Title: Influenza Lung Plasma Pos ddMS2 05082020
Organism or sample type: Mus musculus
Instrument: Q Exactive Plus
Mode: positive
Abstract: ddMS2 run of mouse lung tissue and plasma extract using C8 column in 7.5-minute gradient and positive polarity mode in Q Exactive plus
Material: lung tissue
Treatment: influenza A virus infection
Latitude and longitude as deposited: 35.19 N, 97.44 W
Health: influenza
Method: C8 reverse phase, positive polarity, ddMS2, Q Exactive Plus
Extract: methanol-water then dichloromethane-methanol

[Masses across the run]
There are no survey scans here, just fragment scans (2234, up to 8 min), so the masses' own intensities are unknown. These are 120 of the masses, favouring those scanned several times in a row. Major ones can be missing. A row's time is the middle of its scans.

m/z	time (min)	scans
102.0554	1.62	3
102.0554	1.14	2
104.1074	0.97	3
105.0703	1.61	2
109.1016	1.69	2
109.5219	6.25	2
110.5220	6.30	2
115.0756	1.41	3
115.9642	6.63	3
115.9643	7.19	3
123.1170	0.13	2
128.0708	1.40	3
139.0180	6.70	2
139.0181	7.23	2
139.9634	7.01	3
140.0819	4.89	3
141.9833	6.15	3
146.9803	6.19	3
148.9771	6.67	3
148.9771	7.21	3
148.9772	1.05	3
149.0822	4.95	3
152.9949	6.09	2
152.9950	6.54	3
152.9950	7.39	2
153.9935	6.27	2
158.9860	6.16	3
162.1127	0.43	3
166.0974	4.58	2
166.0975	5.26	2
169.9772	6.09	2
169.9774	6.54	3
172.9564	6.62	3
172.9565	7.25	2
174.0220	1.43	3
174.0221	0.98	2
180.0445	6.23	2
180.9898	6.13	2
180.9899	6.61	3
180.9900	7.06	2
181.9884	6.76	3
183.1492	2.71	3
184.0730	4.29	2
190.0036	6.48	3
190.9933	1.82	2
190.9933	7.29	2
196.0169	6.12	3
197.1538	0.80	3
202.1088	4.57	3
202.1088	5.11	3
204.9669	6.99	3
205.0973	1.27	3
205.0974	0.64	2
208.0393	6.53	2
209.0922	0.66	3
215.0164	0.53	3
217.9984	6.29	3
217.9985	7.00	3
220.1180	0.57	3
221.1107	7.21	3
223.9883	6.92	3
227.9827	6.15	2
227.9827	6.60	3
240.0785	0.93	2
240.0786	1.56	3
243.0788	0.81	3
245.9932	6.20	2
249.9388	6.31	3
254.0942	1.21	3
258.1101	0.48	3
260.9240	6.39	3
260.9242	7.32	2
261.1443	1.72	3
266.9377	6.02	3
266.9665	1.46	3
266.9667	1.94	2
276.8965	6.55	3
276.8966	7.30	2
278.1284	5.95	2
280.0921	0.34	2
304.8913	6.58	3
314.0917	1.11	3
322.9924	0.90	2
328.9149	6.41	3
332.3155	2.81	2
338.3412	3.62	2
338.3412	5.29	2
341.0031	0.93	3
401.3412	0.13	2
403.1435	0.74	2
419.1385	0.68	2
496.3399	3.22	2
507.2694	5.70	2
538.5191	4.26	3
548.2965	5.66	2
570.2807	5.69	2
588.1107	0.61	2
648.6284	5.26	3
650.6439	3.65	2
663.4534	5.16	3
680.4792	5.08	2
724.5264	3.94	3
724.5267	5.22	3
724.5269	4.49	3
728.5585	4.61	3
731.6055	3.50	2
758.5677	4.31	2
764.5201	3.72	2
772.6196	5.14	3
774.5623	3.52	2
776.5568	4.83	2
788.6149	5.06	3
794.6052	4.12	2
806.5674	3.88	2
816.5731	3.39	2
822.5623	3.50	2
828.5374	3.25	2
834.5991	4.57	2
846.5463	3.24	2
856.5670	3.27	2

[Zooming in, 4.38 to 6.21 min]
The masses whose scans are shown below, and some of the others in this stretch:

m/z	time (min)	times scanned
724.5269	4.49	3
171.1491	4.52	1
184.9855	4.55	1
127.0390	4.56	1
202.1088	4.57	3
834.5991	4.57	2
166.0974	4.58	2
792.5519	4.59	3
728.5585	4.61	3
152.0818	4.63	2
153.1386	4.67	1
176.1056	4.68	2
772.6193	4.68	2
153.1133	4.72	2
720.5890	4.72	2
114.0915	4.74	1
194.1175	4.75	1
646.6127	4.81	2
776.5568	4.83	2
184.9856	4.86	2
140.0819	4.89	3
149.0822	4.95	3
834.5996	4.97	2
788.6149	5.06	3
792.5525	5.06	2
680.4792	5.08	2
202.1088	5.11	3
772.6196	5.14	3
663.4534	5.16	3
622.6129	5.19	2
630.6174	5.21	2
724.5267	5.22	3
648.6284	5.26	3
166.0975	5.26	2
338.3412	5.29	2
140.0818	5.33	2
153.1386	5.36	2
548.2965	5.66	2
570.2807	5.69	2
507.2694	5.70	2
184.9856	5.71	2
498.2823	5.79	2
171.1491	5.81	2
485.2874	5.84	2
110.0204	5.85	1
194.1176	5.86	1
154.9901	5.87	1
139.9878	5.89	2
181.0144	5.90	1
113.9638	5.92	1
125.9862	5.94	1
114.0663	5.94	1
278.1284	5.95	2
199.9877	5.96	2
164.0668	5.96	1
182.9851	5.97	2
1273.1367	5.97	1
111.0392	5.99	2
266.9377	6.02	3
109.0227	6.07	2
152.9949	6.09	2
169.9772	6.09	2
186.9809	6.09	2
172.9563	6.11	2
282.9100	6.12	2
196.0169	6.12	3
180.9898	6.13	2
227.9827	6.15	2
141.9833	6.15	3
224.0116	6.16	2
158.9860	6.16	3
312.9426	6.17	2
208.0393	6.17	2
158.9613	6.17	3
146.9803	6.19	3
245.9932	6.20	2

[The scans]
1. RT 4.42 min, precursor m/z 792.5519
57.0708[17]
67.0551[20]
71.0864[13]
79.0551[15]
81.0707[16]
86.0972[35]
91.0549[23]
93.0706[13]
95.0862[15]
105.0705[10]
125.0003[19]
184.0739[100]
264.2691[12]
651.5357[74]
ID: Mass differences fit C2H8NO4P to 651.5357. Fragment formulas: 184.0739 C5H15NO4P+, 91.0549 C7H7+, 86.0972 C5H12N+. Tentative composition C45H79NO8P+. (p = 0.85) Class: Glycerophospholipids.

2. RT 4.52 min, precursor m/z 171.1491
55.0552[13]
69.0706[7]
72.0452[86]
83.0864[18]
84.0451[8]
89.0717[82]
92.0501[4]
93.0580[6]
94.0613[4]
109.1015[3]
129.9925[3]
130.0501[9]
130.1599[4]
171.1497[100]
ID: Fragments: 89.0717 C3H9N2O+, 84.0451 C4H6NO+, 83.0864 C6H11+, 72.0452 C3H6NO+, 69.0706 C5H9+, 55.0552 C4H7+. Ion C9H19N2O+, likely [M+H]+ of C9H18N2O; structure open. (p = 0.88).
Candidates for C9H18N2O [M+H]+, with the chance of each:
- 3-Cyclohexyl-1,1-dimethylurea, CN(C)C(=O)NC1CCCCC1, p=27%
- something else, p=73%

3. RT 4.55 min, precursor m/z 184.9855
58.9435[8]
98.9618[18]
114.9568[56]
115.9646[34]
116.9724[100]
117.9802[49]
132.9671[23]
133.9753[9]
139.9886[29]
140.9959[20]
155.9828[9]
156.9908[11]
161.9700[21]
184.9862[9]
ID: Likely inorganic or metal-containing ion. (p = 0.80)

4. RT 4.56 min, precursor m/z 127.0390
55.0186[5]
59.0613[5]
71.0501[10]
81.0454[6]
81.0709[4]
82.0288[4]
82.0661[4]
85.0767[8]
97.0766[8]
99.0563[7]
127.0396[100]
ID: The ion is C6H7O3+. A better scan would help confirm this.

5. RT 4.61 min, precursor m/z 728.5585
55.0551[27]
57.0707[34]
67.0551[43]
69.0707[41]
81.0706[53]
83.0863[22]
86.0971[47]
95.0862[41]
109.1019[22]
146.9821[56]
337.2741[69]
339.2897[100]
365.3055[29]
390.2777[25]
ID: Fragment formulas: 337.2741 C21H37O3+, 86.0971 C5H12N+, 81.0706 C6H9+. The ion is C41H79NO7P+. (p = 0.92)

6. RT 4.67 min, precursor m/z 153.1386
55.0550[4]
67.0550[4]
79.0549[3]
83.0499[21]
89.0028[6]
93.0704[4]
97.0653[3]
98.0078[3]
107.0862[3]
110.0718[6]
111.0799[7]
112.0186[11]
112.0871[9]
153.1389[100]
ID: Tentative composition C9H17N2+. A better scan would help confirm this.

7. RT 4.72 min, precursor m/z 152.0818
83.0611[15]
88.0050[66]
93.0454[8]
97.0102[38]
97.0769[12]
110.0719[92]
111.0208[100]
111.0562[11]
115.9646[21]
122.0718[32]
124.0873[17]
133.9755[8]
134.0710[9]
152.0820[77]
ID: Mass differences fit CO to 124.0873, CH2O to 122.0718, C2H2O to 110.0719. The ion is C7H10N3O+. A better scan would help confirm this.

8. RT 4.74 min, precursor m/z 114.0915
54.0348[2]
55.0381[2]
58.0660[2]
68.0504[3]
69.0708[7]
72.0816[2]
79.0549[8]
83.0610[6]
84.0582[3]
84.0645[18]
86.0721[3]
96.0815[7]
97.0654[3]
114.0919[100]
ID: Mass differences fit H2O to 96.0815, H2O + NH3 to 79.0549, CH3NO to 69.0708, C2H6O to 68.0504. Peaks explained: 96.0815 C6H10N+, 79.0549 C6H7+, 69.0708 C5H9+, 68.0504 C4H6N+. The ion is C6H12NO+. (p = 1.00)

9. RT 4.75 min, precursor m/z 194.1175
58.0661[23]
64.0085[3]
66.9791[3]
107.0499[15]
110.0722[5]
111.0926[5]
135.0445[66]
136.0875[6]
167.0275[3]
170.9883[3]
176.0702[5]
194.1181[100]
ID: Mass differences fit C3H9N to 135.0445. Ion C11H16NO2+, likely [M]+ of C11H16NO2; structure open. (p = 0.86).
Candidates for C11H16NO2 [M]+, with the chance of each:
- (4-carboxyphenyl)methyl-trimethylazanium, C[N+](C)(C)Cc1ccc(C(=O)O)cc1, p=57%
- (3-carboxyphenyl)methyl-trimethylazanium, C[N+](C)(C)Cc1cccc(C(=O)O)c1, p=6%
- something else, p=37%

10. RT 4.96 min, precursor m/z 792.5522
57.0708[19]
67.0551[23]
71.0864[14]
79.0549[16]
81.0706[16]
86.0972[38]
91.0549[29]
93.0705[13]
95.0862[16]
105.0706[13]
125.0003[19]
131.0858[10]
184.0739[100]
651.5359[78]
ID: Mass differences fit C2H8NO4P to 651.5359. Fragments: 184.0739 C5H15NO4P+, 125.0003 C2H6O4P+, 91.0549 C7H7+, 86.0972 C5H12N+, 67.0551 C5H7+, 57.0708 C4H9+. Tentative composition C45H79NO8P+. (p = 0.85)

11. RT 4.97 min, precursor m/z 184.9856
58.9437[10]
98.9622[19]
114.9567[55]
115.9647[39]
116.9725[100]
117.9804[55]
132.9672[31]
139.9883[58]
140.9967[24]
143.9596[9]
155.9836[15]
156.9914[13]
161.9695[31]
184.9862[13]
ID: Likely inorganic or metal-containing ion. (p = 0.80)

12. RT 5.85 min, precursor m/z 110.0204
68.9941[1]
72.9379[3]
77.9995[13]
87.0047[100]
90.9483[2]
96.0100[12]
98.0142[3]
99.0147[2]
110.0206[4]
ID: Likely inorganic or metal-containing ion. A better scan would help confirm this. (p = 0.90)

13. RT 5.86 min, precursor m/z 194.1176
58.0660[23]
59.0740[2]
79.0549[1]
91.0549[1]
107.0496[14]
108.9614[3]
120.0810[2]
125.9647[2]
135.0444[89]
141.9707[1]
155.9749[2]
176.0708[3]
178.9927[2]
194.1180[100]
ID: Mass differences fit C3H9N to 135.0444. Assigned product ions: 135.0444 C8H7O2+, 107.0496 C7H7O+, 58.0660 C3H8N+. Ion C11H16NO2+, likely [M]+ of C11H16NO2; structure open. (p = 0.87).
Candidates for C11H16NO2 [M]+, with the chance of each:
- (4-carboxyphenyl)methyl-trimethylazanium, C[N+](C)(C)Cc1ccc(C(=O)O)cc1, p=57%
- (3-carboxyphenyl)methyl-trimethylazanium, C[N+](C)(C)Cc1cccc(C(=O)O)c1, p=6%
- something else, p=37%

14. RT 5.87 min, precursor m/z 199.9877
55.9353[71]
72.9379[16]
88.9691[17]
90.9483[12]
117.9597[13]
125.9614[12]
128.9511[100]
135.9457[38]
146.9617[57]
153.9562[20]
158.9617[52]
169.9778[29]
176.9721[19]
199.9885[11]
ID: Likely inorganic or metal-containing ion. (p = 0.80)

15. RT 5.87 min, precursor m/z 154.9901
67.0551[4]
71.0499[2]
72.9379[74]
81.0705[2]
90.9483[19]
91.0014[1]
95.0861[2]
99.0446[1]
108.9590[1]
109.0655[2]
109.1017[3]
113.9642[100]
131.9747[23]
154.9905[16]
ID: Likely inorganic or metal-containing ion. (p = 0.80)

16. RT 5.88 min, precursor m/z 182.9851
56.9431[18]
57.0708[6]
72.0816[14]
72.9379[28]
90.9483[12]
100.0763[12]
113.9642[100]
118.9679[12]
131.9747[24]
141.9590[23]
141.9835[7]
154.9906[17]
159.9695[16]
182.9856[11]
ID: Likely inorganic or metal-containing ion. (p = 0.80)

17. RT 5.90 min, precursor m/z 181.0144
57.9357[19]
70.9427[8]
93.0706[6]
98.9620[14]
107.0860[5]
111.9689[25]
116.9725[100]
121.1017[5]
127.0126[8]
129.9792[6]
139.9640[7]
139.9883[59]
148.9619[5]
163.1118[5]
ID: Likely inorganic or metal-containing ion. (p = 0.80)

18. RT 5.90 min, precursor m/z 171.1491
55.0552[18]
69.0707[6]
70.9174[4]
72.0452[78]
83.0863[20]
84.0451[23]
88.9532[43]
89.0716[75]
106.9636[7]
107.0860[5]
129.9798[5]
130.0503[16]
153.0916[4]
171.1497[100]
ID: Peaks explained: 89.0716 C3H9N2O+, 72.0452 C3H6NO+. [M+H]+ of C9H18N2O; best candidate, uncertain: 3-Cyclohexyl-1,1-dimethylurea, CN(C)C(=O)NC1CCCCC1. (p = 0.54).
Candidates for C9H18N2O [M+H]+, with the chance of each:
- 3-Cyclohexyl-1,1-dimethylurea, CN(C)C(=O)NC1CCCCC1, p=54%
- something else, p=46%

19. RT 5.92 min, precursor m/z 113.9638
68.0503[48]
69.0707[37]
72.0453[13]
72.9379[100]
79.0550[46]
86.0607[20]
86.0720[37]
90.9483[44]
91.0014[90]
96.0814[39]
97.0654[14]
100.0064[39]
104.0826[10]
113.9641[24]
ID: Reads as iron adduct ion (FeC2H4NO+). (p = 0.97)

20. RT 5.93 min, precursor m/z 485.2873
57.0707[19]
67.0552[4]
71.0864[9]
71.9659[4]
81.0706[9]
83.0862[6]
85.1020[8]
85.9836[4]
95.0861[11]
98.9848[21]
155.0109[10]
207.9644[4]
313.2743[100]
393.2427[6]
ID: Assigned ions: 313.2743 C19H37O3+, 98.9848 H4O4P+, 95.0861 C7H11+, 57.0707 C4H9+. Tentatively the lipid LPG 16:0 (C22H45O9P, [M+H]+). (p = 0.54)

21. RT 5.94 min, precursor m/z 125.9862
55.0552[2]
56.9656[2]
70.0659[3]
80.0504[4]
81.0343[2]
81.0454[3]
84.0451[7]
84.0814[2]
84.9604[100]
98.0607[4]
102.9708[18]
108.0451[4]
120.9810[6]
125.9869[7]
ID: Reads as calcium adduct ion (CaC3H4NO2+). (p = 0.65)

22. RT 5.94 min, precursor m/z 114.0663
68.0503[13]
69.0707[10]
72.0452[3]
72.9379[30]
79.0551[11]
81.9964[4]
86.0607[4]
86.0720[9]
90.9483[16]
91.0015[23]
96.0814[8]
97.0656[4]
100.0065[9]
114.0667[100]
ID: Mass differences fit CO to 86.0720. The ion is C4H8N3O+. A better scan would help confirm this.

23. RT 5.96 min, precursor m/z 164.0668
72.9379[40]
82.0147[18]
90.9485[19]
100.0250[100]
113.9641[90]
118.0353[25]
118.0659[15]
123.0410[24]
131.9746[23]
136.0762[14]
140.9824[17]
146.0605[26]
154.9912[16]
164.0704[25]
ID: Unknown.

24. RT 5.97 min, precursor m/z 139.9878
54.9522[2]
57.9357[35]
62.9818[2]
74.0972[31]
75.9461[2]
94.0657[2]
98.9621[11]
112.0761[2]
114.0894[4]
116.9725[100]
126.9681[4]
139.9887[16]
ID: Likely inorganic or metal-containing ion. (p = 0.80)

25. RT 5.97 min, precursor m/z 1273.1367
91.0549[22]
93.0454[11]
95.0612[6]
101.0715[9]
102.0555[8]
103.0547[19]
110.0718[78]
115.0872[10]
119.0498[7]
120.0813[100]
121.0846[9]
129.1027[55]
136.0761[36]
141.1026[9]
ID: Low-mass fragments fit 120.0813 C8H10N+, 110.0718 C5H8N3+, 103.0547 C8H7+, 93.0454 C5H5N2+, 91.0549 C7H7+. Often a marker: 120.0813 (phenylalanine immonium), 110.0718 (histidine immonium), 91.0549 (benzyl or tropylium); isomers are possible.

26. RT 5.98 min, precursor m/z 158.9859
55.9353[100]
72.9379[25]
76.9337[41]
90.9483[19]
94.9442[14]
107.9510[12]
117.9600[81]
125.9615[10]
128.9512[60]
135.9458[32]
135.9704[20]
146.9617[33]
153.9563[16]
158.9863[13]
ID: Likely inorganic or metal-containing ion. (p = 0.80)

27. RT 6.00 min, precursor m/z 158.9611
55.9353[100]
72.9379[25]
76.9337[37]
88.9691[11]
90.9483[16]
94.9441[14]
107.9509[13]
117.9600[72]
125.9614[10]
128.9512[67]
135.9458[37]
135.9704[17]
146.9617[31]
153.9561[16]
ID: Likely inorganic or metal-containing ion. (p = 0.80)

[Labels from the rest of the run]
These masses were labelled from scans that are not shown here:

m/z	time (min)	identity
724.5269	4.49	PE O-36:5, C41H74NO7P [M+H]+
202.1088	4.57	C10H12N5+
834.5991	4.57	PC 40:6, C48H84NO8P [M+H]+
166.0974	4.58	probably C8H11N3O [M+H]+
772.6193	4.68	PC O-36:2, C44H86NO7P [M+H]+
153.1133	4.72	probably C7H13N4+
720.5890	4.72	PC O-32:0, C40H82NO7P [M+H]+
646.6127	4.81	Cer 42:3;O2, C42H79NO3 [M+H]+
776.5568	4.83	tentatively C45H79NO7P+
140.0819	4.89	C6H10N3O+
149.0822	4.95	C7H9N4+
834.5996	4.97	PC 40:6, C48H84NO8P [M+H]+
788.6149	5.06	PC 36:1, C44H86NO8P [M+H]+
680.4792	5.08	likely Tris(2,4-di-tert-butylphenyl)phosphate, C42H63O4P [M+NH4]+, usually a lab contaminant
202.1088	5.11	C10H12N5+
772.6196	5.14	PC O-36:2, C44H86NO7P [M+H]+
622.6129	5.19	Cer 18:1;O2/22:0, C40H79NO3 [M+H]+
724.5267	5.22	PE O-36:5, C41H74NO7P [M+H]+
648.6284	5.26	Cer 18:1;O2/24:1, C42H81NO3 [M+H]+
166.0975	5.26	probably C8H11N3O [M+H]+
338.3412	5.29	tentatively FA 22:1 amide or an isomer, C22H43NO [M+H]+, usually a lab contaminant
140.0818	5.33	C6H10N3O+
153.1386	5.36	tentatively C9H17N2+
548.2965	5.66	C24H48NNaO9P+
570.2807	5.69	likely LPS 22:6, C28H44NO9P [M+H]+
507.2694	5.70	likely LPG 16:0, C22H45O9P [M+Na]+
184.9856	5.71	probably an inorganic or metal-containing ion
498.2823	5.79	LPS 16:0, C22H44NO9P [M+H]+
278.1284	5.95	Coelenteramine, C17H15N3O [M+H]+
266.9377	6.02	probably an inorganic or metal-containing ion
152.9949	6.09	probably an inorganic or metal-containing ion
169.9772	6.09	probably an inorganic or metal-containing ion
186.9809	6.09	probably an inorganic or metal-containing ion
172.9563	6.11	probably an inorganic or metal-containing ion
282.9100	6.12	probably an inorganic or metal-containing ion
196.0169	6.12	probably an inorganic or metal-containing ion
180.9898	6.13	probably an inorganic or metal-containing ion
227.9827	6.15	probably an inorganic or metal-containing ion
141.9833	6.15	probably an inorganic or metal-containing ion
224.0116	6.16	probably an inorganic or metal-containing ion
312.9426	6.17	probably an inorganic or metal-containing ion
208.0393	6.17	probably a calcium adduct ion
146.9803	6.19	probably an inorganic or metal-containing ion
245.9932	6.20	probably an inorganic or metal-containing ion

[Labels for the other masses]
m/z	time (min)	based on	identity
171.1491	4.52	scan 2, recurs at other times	probably C9H18N2O [M+H]+ (perhaps background, or a peak's tail)
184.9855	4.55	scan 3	probably an inorganic or metal-containing ion
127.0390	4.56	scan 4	probably C6H7O3+
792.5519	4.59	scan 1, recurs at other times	tentatively C45H79NO8P+ (perhaps background, or a peak's tail)
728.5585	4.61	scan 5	C41H79NO7P+
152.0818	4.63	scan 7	probably C7H10N3O+
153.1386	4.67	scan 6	tentatively C9H17N2+
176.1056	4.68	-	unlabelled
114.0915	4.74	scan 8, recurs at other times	C6H12NO+ (perhaps background, or a peak's tail)
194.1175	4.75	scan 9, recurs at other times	probably C11H16NO2 [M]+ (perhaps background, or a peak's tail)
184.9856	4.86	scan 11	probably an inorganic or metal-containing ion
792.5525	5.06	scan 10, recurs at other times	tentatively C45H79NO8P+ (perhaps background, or a peak's tail)
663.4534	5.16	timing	probably [M+H]+ of the molecule that gives 680.4792 (likely Tris(2,4-di-tert-butylphenyl)phosphate), usually a lab contaminant
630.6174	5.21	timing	probably [M+H-H2O]+ of the molecule that gives 648.6284 (Cer 18:1;O2/24:1)
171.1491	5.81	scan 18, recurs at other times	tentatively 3-Cyclohexyl-1,1-dimethylurea, C9H18N2O [M+H]+ (perhaps background, or a peak's tail)
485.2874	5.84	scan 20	tentatively LPG 16:0, C22H45O9P [M+H]+
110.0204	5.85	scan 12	probably an inorganic or metal-containing ion
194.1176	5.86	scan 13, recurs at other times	probably C11H16NO2 [M]+ (perhaps background, or a peak's tail)
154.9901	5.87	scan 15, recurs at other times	probably an inorganic or metal-containing ion (perhaps background, or a peak's tail)
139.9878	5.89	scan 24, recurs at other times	probably an inorganic or metal-containing ion (perhaps background, or a peak's tail)
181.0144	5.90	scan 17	probably an inorganic or metal-containing ion
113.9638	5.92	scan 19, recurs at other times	probably an iron adduct ion (perhaps background, or a peak's tail)
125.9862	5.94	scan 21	probably a calcium adduct ion
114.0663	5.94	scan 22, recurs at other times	probably C4H8N3O+ (perhaps background, or a peak's tail)
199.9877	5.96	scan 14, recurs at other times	probably an inorganic or metal-containing ion (perhaps background, or a peak's tail)
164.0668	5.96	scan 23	unlabelled
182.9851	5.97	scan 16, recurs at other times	probably an inorganic or metal-containing ion (perhaps background, or a peak's tail)
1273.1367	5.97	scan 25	unlabelled
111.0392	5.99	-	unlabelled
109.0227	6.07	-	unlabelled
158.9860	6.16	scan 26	probably an inorganic or metal-containing ion
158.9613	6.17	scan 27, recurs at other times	probably an inorganic or metal-containing ion (perhaps background, or a peak's tail)

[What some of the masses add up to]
- At 5.08 min, 2 masses probably come from one molecule, likely Tris(2,4-di-tert-butylphenyl)phosphate (C42H63O4P), usually a lab contaminant: 680.4792 [M+NH4]+ and 663.4534 [M+H]+.
- At 5.26 min, 2 masses probably come from one molecule, Cer 18:1;O2/24:1 (C42H81NO3): 648.6284 [M+H]+ and 630.6174 [M+H-H2O]+.